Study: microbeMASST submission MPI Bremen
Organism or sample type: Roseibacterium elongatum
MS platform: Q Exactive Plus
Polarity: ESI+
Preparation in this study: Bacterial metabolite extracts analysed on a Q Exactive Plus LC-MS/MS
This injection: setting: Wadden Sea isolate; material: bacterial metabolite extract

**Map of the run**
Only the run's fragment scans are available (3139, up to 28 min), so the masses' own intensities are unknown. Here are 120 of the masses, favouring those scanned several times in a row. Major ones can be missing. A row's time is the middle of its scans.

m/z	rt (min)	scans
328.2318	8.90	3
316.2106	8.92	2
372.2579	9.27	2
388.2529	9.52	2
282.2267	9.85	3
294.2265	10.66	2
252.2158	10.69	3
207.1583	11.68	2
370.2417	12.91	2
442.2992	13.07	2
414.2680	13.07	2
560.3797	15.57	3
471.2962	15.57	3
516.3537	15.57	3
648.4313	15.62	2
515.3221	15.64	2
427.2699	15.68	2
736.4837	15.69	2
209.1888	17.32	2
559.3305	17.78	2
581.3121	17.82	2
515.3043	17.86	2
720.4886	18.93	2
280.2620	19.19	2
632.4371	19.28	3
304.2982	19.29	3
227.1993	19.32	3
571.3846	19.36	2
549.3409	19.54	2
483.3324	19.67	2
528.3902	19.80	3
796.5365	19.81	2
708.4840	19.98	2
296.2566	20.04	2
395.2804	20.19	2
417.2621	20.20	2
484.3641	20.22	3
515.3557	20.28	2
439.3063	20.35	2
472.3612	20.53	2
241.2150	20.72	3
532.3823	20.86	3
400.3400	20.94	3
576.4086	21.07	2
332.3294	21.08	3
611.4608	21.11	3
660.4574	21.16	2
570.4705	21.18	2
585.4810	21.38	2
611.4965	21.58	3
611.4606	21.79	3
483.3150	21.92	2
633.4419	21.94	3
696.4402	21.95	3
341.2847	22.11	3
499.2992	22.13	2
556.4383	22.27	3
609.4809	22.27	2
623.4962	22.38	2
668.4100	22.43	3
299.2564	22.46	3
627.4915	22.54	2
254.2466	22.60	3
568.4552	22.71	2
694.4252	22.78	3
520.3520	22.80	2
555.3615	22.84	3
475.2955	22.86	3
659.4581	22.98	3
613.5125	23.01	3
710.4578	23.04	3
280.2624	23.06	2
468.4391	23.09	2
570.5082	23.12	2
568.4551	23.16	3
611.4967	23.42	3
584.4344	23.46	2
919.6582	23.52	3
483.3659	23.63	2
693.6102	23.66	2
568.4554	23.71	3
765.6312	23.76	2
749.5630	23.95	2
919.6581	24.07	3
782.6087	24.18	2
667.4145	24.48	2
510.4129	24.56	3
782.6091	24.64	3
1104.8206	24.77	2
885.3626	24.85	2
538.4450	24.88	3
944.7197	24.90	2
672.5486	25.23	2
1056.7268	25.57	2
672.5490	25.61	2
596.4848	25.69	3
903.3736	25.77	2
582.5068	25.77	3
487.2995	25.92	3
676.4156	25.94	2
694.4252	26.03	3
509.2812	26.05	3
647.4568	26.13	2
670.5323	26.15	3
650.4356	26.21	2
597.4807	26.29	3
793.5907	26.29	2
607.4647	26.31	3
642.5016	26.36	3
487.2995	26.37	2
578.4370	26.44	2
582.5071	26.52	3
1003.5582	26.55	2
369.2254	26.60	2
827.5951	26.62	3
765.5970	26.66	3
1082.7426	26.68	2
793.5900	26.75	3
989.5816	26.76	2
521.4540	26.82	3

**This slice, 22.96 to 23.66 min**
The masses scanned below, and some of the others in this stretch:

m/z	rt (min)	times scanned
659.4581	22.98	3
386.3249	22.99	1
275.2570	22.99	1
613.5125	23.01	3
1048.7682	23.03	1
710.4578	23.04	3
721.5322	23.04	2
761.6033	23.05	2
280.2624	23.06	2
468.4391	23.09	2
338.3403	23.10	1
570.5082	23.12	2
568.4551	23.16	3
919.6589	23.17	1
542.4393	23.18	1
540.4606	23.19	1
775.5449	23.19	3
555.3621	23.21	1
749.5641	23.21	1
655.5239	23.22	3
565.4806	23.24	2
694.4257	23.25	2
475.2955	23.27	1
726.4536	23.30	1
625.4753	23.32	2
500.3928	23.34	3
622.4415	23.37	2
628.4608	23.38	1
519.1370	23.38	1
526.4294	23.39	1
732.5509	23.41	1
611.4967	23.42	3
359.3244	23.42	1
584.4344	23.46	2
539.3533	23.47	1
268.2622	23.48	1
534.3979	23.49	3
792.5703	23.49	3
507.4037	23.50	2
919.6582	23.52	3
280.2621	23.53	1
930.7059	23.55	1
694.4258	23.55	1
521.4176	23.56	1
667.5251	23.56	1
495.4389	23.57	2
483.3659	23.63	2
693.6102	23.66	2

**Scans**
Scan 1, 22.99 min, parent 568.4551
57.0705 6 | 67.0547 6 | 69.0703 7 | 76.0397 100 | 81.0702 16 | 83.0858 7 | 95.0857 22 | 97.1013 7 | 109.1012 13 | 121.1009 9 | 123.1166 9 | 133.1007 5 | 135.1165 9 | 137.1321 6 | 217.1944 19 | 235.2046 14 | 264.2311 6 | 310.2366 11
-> Tentative composition C33H62NO6+. Estimated probability 0.70.
Annotated peaks:
- 310.2366 C18H32NO3+
- 264.2311 C17H30NO+
- 235.2046 C16H27O+
- 217.1944 C16H25+
- 137.1321 C10H17+
- 135.1165 C10H15+
- 133.1007 C10H13+
- 121.1009 C9H13+
- 109.1012 C8H13+
- 97.1013 C7H13+
- 95.0857 C7H11+
- 83.0858 C6H11+
- 81.0702 C6H9+
- 76.0397 C2H6NO2+
- 69.0703 C5H9+
- 67.0547 C5H7+
- 57.0705 C4H9+

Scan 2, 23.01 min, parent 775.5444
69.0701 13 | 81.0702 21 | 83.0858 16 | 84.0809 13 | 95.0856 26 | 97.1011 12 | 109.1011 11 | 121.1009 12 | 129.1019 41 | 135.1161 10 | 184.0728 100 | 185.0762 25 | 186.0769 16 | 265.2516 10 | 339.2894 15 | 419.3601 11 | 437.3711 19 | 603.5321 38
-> Low-mass fragments fit 135.1161 C10H15+, 129.1019 C6H13N2O+, 121.1009 C9H13+, 109.1011 C8H13+, 97.1011 C7H13+, 95.0856 C7H11+, 84.0809 C5H10N+, 83.0858 C6H11+, 81.0702 C6H9+, 69.0701 C5H9+. No formula scored well. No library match.

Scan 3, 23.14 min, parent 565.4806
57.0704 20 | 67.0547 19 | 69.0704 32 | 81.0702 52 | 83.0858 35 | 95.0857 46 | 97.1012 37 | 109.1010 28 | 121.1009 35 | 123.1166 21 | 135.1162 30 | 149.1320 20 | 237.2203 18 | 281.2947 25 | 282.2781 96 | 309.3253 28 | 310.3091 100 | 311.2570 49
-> Composition C35H65O5+; not identified further. Estimated probability 0.92. Class: Glycerolipids.
Annotated peaks:
- 311.2570 C19H35O3+
- 237.2203 C16H29O+
- 149.1320 C11H17+
- 135.1162 C10H15+
- 121.1009 C9H13+
- 109.1010 C8H13+
- 97.1012 C7H13+
- 95.0857 C7H11+
- 83.0858 C6H11+
- 81.0702 C6H9+
- 69.0704 C5H9+
- 67.0547 C5H7+
- 57.0704 C4H9+

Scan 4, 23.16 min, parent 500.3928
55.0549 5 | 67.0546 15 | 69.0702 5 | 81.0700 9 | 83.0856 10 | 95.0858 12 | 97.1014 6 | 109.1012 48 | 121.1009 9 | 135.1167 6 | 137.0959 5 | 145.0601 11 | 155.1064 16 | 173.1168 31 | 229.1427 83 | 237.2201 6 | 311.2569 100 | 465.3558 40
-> Ion C28H54NO6+, likely [M+NH4]+ of C28H50O6; structure open. Estimated probability 0.97. Class: Glycerolipids.
Annotated peaks:
- 465.3558 C28H49O5+ (H2O + NH3 lost)
- 311.2569 C19H35O3+ (C9H19NO3 lost)
- 237.2201 C16H29O+
- 229.1427 C12H21O4+
- 173.1168 C9H17O3+
- 155.1064 C9H15O2+
- 137.0959 C9H13O+
- 135.1167 C10H15+
- 121.1009 C9H13+
- 109.1012 C8H13+
- 97.1014 C7H13+
- 95.0858 C7H11+
- 83.0856 C6H11+
- 81.0700 C6H9+
- 69.0702 C5H9+
- 67.0546 C5H7+
- 55.0549 C4H7+

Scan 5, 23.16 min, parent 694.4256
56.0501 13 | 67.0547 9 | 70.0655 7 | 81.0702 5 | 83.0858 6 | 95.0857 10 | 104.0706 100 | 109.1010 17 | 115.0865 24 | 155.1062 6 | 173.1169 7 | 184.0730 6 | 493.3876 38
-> Low-mass fragments fit 173.1169 C9H17O3+, 155.1062 C9H15O2+, 115.0865 C5H11N2O+, 109.1010 C8H13+, 104.0706 C4H10NO2+, 95.0857 C7H11+, 83.0858 C6H11+, 81.0702 C6H9+, 70.0655 C4H8N+, 67.0547 C5H7+. No formula scored well. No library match.

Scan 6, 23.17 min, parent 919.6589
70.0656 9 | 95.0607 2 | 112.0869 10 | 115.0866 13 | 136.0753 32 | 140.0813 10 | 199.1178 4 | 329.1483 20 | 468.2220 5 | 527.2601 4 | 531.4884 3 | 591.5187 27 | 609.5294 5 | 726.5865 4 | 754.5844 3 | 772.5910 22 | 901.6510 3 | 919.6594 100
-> Low-mass fragments fit 140.0813 C6H10N3O+, 136.0753 C8H10NO+, 115.0866 C5H11N2O+, 112.0869 C5H10N3+, 95.0607 C5H7N2+, 70.0656 C4H8N+. No formula scored well. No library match.

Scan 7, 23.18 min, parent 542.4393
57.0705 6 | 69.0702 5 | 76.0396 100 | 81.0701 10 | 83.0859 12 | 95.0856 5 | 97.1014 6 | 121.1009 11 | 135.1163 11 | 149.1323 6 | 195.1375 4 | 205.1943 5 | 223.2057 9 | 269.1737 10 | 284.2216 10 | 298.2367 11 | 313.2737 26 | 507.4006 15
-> Ion C31H60NO6+, likely [M+H]+ of C31H59NO6; structure open. Estimated probability 0.85. Class: Carboxylic acids and derivatives.
Annotated peaks:
- 313.2737 C19H37O3+
- 298.2367 C17H32NO3+
- 284.2216 C16H30NO3+
- 269.1737 C15H25O4+
- 223.2057 C15H27O+
- 205.1943 C15H25+
- 195.1375 C12H19O2+
- 149.1323 C11H17+
- 135.1163 C10H15+
- 121.1009 C9H13+
- 97.1014 C7H13+
- 95.0856 C7H11+
- 83.0859 C6H11+
- 81.0701 C6H9+
- 76.0396 C2H6NO2+
- 69.0702 C5H9+
- 57.0705 C4H9+

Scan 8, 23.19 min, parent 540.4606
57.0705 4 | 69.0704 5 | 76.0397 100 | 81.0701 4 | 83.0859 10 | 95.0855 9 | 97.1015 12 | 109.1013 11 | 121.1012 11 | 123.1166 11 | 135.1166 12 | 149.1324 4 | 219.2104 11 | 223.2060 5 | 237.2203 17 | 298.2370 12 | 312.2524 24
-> [M+H]+ of C32H61NO5; a weak lead is CC(C)CCCCCCCCCCCC(=O)OC(CCCCCCCCCC(C)C)CC(=O)NCC(=O)O or something close to it. Estimated probability 0.52. Class: Carboxylic acids and derivatives.
Structure candidates for C32H61NO5 [M+H]+, most likely first:
- 0.13 CC(C)CCCCCCCCCCCC(=O)OC(CCCCCCCCCC(C)C)CC(=O)NCC(=O)O
- 0.08 2-(8-pentadecanoyloxypentadecanoylamino)acetic acid, CCCCCCCCCCCCCCC(=O)OC(CCCCCCC)CCCCCCC(=O)NCC(=O)O
- 0.05 2-(8-tetradecanoyloxyhexadecanoylamino)acetic acid, CCCCCCCCCCCCCC(=O)OC(CCCCCCCC)CCCCCCC(=O)NCC(=O)O
- 0.04 CC(C)CCCCCCCCCCC(=O)OC(CCCCCCCCCCC(C)C)CC(=O)NCC(=O)O
- 0.70 other
Annotated peaks:
- 312.2524 C18H34NO3+
- 298.2370 C17H32NO3+
- 237.2203 C16H29O+
- 223.2060 C15H27O+
- 219.2104 C16H27+
- 149.1324 C11H17+
- 135.1166 C10H15+
- 121.1012 C9H13+
- 109.1013 C8H13+
- 97.1015 C7H13+
- 95.0855 C7H11+
- 83.0859 C6H11+
- 81.0701 C6H9+
- 76.0397 C2H6NO2+
- 69.0704 C5H9+
- 57.0705 C4H9+

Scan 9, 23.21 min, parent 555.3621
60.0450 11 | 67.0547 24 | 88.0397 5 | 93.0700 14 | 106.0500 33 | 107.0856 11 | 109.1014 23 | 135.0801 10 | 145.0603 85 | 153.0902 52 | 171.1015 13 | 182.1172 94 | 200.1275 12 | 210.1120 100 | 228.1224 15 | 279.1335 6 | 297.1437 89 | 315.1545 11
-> Ion C29H51N2O8+, likely [M+H]+ of C29H50N2O8; structure open. Estimated probability 0.86.
Annotated peaks:
- 315.1545 C14H23N2O6+
- 297.1437 C14H21N2O5+
- 279.1335 C14H19N2O4+
- 228.1224 C11H18NO4+
- 210.1120 C11H16NO3+
- 200.1275 C10H18NO3+
- 182.1172 C10H16NO2+
- 171.1015 C9H15O3+
- 153.0902 C9H13O2+
- 145.0603 C5H9N2O3+
- 135.0801 C9H11O+
- 109.1014 C8H13+
- 107.0856 C8H11+
- 106.0500 C3H8NO3+
- 93.0700 C7H9+
- 88.0397 C3H6NO2+
- 67.0547 C5H7+
- 60.0450 C2H6NO+

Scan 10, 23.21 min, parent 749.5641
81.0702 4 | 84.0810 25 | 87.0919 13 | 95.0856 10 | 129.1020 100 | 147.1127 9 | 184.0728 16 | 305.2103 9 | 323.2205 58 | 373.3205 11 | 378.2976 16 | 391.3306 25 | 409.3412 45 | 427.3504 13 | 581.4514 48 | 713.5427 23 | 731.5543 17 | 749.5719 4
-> Candidate ion formulas, none certain: C43H77N2O8+, score 0.84. If right, neutral C43H76N2O8, [M+H]+. If C43H77N2O8+: fragment formulas: 731.5543 C43H75N2O7+, 713.5427 C43H73N2O6+, 581.4514 C33H61N2O6+, 409.3412 C24H45N2O3+, 391.3306 C24H43N2O2+, 373.3205 C24H41N2O+, 323.2205 C19H31O4+, 305.2103 C19H29O3+, 147.1127 C6H15N2O2+, 129.1020 C6H13N2O+, 95.0856 C7H11+, 87.0919 C4H11N2+, 84.0810 C5H10N+, 81.0702 C6H9+. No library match.

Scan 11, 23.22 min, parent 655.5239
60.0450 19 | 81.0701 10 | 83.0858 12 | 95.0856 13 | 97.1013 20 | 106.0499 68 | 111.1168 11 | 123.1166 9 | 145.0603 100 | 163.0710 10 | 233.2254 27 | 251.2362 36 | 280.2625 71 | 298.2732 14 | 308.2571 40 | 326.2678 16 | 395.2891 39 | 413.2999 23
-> Ion C37H71N2O7+, likely [M+H]+ of C37H70N2O7; structure open. Estimated probability 1.00.
Annotated peaks:
- 413.2999 C22H41N2O5+
- 395.2891 C22H39N2O4+
- 326.2678 C19H36NO3+
- 308.2571 C19H34NO2+
- 298.2732 C18H36NO2+
- 280.2625 C18H34NO+
- 251.2362 C17H31O+
- 233.2254 C17H29+
- 163.0710 C5H11N2O4+
- 145.0603 C5H9N2O3+
- 111.1168 C8H15+
- 106.0499 C3H8NO3+
- 97.1013 C7H13+
- 95.0856 C7H11+
- 83.0858 C6H11+
- 81.0701 C6H9+
- 60.0450 C2H6NO+

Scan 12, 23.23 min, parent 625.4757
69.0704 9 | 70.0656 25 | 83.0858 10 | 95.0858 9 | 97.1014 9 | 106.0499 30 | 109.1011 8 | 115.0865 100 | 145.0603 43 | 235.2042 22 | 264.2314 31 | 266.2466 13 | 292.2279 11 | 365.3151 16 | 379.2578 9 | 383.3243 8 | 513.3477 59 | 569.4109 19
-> Ion C35H65N2O7+, likely [M+H]+ of C35H64N2O7; structure open. Estimated probability 0.97. Class: Carboxylic acids and derivatives.
Structure candidates for C35H64N2O7 [M+H]+, most likely first:
- 0.19 CCCCCCC=CC(CCCCCCC(=O)NCC(=O)NC(CO)C(=O)O)OC(=O)CCCCCCCCCCCCC
- 0.05 CCCCCC=CC(CCCCCCC(=O)NCC(=O)NC(CO)C(=O)O)OC(=O)CCCCCCCCCCCCCC
- 0.76 other
Annotated peaks:
- 379.2578 C21H35N2O4+
- 365.3151 C22H41N2O2+
- 292.2279 C18H30NO2+
- 266.2466 C17H32NO+
- 264.2314 C17H30NO+
- 145.0603 C5H9N2O3+
- 115.0865 C5H11N2O+
- 109.1011 C8H13+
- 106.0499 C3H8NO3+
- 97.1014 C7H13+
- 95.0858 C7H11+
- 83.0858 C6H11+
- 70.0656 C4H8N+
- 69.0704 C5H9+

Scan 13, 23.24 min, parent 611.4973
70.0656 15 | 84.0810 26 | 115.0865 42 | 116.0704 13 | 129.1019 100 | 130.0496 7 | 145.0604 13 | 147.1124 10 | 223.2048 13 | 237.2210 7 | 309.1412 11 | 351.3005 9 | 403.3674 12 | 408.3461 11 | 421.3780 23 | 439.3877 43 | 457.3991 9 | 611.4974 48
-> Tentative composition C35H67N2O6+. Estimated probability 0.59.
Annotated peaks:
- 611.4974 C35H67N2O6+ (precursor)
- 457.3991 C26H53N2O4+ (C9H14O2 lost)
- 439.3877 C26H51N2O3+ (C9H16O3 lost)
- 421.3780 C26H49N2O2+ (C9H18O4 lost)
- 408.3461 C25H46NO3+
- 403.3674 C26H47N2O+
- 351.3005 C21H39N2O2+
- 237.2210 C16H29O+
- 223.2048 C15H27O+
- 147.1124 C6H15N2O2+
- 145.0604 C5H9N2O3+
- 130.0496 C5H8NO3+
- 129.1019 C6H13N2O+
- 116.0704 C5H10NO2+
- 115.0865 C5H11N2O+
- 84.0810 C5H10N+
- 70.0656 C4H8N+

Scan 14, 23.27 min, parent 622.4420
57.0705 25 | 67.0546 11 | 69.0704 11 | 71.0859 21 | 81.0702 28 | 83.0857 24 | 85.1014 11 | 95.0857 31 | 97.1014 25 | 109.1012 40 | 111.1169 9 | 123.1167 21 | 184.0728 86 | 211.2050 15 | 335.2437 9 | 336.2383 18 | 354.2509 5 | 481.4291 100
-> Composition C32H65NO8P+; not identified further. Estimated probability 1.00. Class: Glycerophospholipids.
Annotated peaks:
- 211.2050 C14H27O+
- 184.0728 C5H15NO4P+
- 111.1169 C8H15+
- 109.1012 C8H13+
- 97.1014 C7H13+
- 95.0857 C7H11+
- 85.1014 C6H13+
- 83.0857 C6H11+
- 81.0702 C6H9+
- 71.0859 C5H11+
- 69.0704 C5H9+
- 67.0546 C5H7+
- 57.0705 C4H9+

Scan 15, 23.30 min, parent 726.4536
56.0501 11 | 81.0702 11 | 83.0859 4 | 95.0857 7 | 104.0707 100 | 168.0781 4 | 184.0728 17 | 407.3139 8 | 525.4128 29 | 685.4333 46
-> Low-mass fragments fit 104.0707 C4H10NO2+, 95.0857 C7H11+, 81.0702 C6H9+, 56.0501 C3H6N+. No formula scored well. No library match.

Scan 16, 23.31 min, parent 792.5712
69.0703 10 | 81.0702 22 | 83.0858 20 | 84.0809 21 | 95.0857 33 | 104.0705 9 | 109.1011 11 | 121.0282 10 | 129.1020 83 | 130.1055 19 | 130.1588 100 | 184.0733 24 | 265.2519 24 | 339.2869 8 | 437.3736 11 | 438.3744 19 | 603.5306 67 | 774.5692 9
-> Composition C42H83NO10P+; not identified further. Estimated probability 0.98. Class: Glycerophospholipids.
Annotated peaks:
- 437.3736 C24H54O4P+
- 265.2519 C18H33O+
- 184.0733 C5H15NO4P+
- 121.0282 C7H5O2+
- 109.1011 C8H13+
- 95.0857 C7H11+
- 83.0858 C6H11+
- 81.0702 C6H9+
- 69.0703 C5H9+

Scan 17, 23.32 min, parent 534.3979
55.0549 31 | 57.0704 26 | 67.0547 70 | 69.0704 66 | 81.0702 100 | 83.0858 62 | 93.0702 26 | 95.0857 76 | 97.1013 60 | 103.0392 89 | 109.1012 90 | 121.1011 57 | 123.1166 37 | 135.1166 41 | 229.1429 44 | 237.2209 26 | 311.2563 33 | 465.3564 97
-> Tentative composition C28H56NO8+.
Annotated peaks:
- 237.2209 C16H29O+
- 229.1429 C12H21O4+
- 135.1166 C10H15+
- 121.1011 C9H13+
- 109.1012 C8H13+
- 103.0392 C4H7O3+
- 97.1013 C7H13+
- 95.0857 C7H11+
- 93.0702 C7H9+
- 83.0858 C6H11+
- 81.0702 C6H9+
- 69.0704 C5H9+
- 67.0547 C5H7+
- 57.0704 C4H9+
- 55.0549 C4H7+

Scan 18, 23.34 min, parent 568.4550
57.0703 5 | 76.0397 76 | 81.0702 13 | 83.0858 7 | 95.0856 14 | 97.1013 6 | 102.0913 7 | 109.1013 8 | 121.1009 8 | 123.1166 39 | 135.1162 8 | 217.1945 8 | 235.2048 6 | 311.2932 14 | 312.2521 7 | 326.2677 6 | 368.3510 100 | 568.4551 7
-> Tentative composition C33H62NO6+. Estimated probability 0.78.
Annotated peaks:
- 568.4551 C33H62NO6+ (precursor)
- 368.3510 C23H46NO2+
- 326.2677 C19H36NO3+
- 312.2521 C18H34NO3+
- 311.2932 C20H39O2+
- 235.2048 C16H27O+
- 217.1945 C16H25+
- 135.1162 C10H15+
- 121.1009 C9H13+
- 109.1013 C8H13+
- 102.0913 C5H12NO+
- 97.1013 C7H13+
- 95.0856 C7H11+
- 83.0858 C6H11+
- 81.0702 C6H9+
- 76.0397 C2H6NO2+
- 57.0703 C4H9+

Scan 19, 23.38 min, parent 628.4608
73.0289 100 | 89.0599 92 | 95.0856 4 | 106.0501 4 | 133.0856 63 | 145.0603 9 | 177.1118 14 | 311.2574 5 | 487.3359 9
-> Tentative composition C31H66NO11+. Estimated probability 0.58.
Annotated peaks:
- 311.2574 C19H35O3+
- 177.1118 C8H17O4+
- 133.0856 C6H13O3+
- 95.0856 C7H11+
- 89.0599 C4H9O2+
- 73.0289 C3H5O2+

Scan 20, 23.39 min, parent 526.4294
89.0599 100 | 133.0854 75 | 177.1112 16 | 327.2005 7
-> Ion C27H60NO8+, likely [M+NH4]+ of C27H56O8; structure open. Estimated probability 0.97. Class: Organooxygen compounds.
Structure candidates for C27H56O8 [M+NH4]+, most likely first:
- 0.19 CCCCCCCCCCCCCOCCOCCOCCOCCOCCOCCOCCO
- 0.10 CCCCCCCCCCCC(C)OCCOCCOCCOCCOCCOCCOCCO (in silico)
- 0.71 other
Annotated peaks:
- 327.2005 C14H31O8+ (C13H29N lost)

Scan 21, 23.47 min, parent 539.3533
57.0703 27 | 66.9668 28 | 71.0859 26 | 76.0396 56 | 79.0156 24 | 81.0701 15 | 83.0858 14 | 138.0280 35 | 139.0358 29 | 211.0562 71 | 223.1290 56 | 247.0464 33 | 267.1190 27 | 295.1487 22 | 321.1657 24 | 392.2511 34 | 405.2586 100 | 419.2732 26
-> Tentative composition C28H52NaO8+. This ion alone may not settle the call.

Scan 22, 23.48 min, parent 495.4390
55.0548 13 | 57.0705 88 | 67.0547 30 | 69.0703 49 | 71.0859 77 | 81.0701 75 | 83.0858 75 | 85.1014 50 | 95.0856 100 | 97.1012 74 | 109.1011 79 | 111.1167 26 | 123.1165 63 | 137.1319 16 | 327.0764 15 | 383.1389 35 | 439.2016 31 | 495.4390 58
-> Ion C31H59O4+, likely [M+H-H2O]+ of C31H60O5; structure open. Estimated probability 0.98. Class: Glycerolipids.
Annotated peaks:
- 495.4390 C31H59O4+ (precursor)
- 137.1319 C10H17+
- 111.1167 C8H15+
- 109.1011 C8H13+
- 97.1012 C7H13+
- 95.0856 C7H11+
- 85.1014 C6H13+
- 83.0858 C6H11+
- 81.0701 C6H9+
- 71.0859 C5H11+
- 69.0703 C5H9+
- 67.0547 C5H7+
- 57.0705 C4H9+
- 55.0548 C4H7+

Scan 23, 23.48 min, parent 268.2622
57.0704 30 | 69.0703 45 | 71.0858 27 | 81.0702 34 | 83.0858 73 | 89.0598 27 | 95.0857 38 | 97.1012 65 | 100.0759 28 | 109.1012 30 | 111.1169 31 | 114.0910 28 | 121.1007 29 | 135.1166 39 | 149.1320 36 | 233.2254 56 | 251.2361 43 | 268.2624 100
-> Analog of FA 18:1 amide; mass difference -14.0157, -CH2. Formula C17H33NO, [M+H]+. Suggests one CH2 fewer (demethylated form or lower homolog).
Annotated peaks:
- 268.2624 C17H34NO+ (precursor)
- 251.2361 C17H31O+ (NH3 lost)
- 233.2254 C17H29+ (H2O + NH3 lost)
- 135.1166 C10H15+
- 121.1007 C9H13+
- 114.0910 C6H12NO+ (C11H22 lost)
- 111.1169 C8H15+ (C9H19NO lost)
- 109.1012 C8H13+ (C9H21NO lost)
- 100.0759 C5H10NO+ (C12H24 lost)
- 97.1012 C7H13+ (C10H21NO lost)
- 95.0857 C7H11+ (C10H23NO lost)
- 83.0858 C6H11+ (C11H23NO lost)
- 81.0702 C6H9+ (C11H25NO lost)
- 71.0858 C5H11+ (C12H23NO lost)
- 69.0703 C5H9+ (C12H25NO lost)
- 57.0704 C4H9+

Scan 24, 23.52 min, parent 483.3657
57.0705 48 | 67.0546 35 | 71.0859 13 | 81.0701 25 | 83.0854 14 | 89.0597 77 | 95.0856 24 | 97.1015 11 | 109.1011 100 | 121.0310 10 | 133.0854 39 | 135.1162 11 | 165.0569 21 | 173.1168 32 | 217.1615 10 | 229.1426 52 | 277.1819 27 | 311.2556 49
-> Ion C28H51O6+, likely [M+H]+ of C28H50O6; structure open. Estimated probability 0.75.
Annotated peaks:
- 229.1426 C12H21O4+
- 173.1168 C9H17O3+
- 135.1162 C10H15+
- 109.1011 C8H13+
- 97.1015 C7H13+
- 95.0856 C7H11+
- 83.0854 C6H11+
- 81.0701 C6H9+
- 71.0859 C5H11+
- 67.0546 C5H7+
- 57.0705 C4H9+

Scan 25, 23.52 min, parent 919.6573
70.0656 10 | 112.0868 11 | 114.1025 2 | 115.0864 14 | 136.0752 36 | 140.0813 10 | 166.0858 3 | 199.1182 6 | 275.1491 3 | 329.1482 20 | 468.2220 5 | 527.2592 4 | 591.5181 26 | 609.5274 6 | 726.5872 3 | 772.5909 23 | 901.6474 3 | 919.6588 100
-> Low-mass fragments fit 140.0813 C6H10N3O+, 115.0864 C5H11N2O+, 114.1025 C5H12N3+, 112.0868 C5H10N3+, 70.0656 C4H8N+. No formula scored well. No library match.

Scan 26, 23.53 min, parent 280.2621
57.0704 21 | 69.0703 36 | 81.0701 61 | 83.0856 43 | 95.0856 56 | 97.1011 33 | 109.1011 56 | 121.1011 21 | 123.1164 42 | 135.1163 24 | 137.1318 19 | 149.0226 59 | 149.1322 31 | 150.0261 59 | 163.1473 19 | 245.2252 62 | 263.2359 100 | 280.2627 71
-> Composition C18H34NO+; not identified further. May be an in-source fragment. Estimated probability 1.00.
Annotated peaks:
- 280.2627 C18H34NO+ (precursor)
- 263.2359 C18H31O+ (NH3 lost)
- 245.2252 C18H29+ (H2O + NH3 lost)
- 163.1473 C12H19+ (C6H15NO lost)
- 149.1322 C11H17+ (C7H17NO lost)
- 137.1318 C10H17+ (C8H17NO lost)
- 135.1163 C10H15+ (C8H19NO lost)
- 121.1011 C9H13+ (C9H21NO lost)
- 109.1011 C8H13+ (C10H21NO lost)
- 97.1011 C7H13+ (C11H21NO lost)
- 95.0856 C7H11+ (C11H23NO lost)
- 83.0856 C6H11+ (C12H23NO lost)
- 81.0701 C6H9+ (C12H25NO lost)
- 69.0703 C5H9+
- 57.0704 C4H9+

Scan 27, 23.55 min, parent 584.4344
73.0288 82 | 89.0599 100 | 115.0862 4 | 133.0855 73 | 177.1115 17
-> Composition C29H62NO10+; not identified further. Estimated probability 0.94.
Annotated peaks:
- 177.1115 C8H17O4+
- 133.0855 C6H13O3+
- 89.0599 C4H9O2+
- 73.0288 C3H5O2+

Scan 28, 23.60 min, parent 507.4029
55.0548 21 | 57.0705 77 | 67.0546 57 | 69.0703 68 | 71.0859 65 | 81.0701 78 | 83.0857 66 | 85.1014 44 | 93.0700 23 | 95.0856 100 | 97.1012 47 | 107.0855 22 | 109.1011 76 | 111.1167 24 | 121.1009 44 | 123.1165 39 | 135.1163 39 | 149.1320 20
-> Tentative composition C31H55O5+.
Annotated peaks:
- 149.1320 C11H17+
- 135.1163 C10H15+
- 121.1009 C9H13+
- 111.1167 C8H15+
- 109.1011 C8H13+
- 107.0855 C8H11+
- 97.1012 C7H13+
- 95.0856 C7H11+
- 93.0700 C7H9+
- 85.1014 C6H13+
- 83.0857 C6H11+
- 81.0701 C6H9+
- 71.0859 C5H11+
- 69.0703 C5H9+
- 67.0546 C5H7+
- 57.0705 C4H9+
- 55.0548 C4H7+

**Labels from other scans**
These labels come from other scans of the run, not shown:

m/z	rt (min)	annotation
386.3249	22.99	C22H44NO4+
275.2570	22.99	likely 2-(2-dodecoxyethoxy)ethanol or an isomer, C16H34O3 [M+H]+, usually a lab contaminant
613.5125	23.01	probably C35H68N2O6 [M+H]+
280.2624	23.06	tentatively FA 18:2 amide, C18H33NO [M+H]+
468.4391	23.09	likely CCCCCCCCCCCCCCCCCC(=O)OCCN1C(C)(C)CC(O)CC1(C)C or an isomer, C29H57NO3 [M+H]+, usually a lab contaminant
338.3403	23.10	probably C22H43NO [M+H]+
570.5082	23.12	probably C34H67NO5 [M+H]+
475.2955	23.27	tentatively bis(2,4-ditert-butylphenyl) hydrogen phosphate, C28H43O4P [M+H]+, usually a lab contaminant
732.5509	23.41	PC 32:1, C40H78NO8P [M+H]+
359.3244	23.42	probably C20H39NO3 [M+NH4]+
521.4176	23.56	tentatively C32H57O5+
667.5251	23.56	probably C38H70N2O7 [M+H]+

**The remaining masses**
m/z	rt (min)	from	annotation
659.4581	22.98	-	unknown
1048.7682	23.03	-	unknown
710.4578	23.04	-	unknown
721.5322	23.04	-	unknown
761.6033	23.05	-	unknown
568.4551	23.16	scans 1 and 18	tentatively C33H62NO6+
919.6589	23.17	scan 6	unknown
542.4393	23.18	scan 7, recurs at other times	probably C31H59NO6 [M+H]+ (perhaps background, or a peak's tail)
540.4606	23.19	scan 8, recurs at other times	tentatively CC(C)CCCCCCCCCCCC(=O)OC(CCCCCCCCCC(C)C)CC(=O)NCC(=O)O or an isomer, C32H61NO5 [M+H]+ (perhaps background, or a peak's tail)
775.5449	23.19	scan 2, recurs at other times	unknown (perhaps background, or a peak's tail)
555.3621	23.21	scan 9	probably C29H50N2O8 [M+H]+
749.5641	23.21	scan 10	unknown
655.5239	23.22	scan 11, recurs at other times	probably C37H70N2O7 [M+H]+ (perhaps background, or a peak's tail)
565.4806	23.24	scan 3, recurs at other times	C35H65O5+ (perhaps background, or a peak's tail)
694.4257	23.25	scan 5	unknown
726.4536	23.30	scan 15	unknown
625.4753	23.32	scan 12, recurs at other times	probably C35H64N2O7 [M+H]+ (perhaps background, or a peak's tail)
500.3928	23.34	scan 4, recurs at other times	probably C28H50O6 [M+NH4]+ (perhaps background, or a peak's tail)
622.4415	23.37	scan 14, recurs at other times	C32H65NO8P+ (perhaps background, or a peak's tail)
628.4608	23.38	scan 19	tentatively C31H66NO11+
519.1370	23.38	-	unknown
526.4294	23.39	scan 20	probably C27H56O8 [M+NH4]+
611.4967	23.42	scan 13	tentatively C35H67N2O6+
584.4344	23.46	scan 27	C29H62NO10+
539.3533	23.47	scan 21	tentatively C28H52NaO8+
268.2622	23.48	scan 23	probably C17H33NO [M+H]+
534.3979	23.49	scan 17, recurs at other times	tentatively C28H56NO8+ (perhaps background, or a peak's tail)
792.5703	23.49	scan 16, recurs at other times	C42H83NO10P+ (perhaps background, or a peak's tail)
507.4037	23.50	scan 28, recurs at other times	tentatively C31H55O5+ (perhaps background, or a peak's tail)
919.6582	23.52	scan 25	unknown
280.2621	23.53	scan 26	C18H34NO+
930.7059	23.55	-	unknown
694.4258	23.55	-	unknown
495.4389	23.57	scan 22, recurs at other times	probably C31H60O5 [M+H-H2O]+ (perhaps background, or a peak's tail)
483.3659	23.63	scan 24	probably C28H50O6 [M+H]+
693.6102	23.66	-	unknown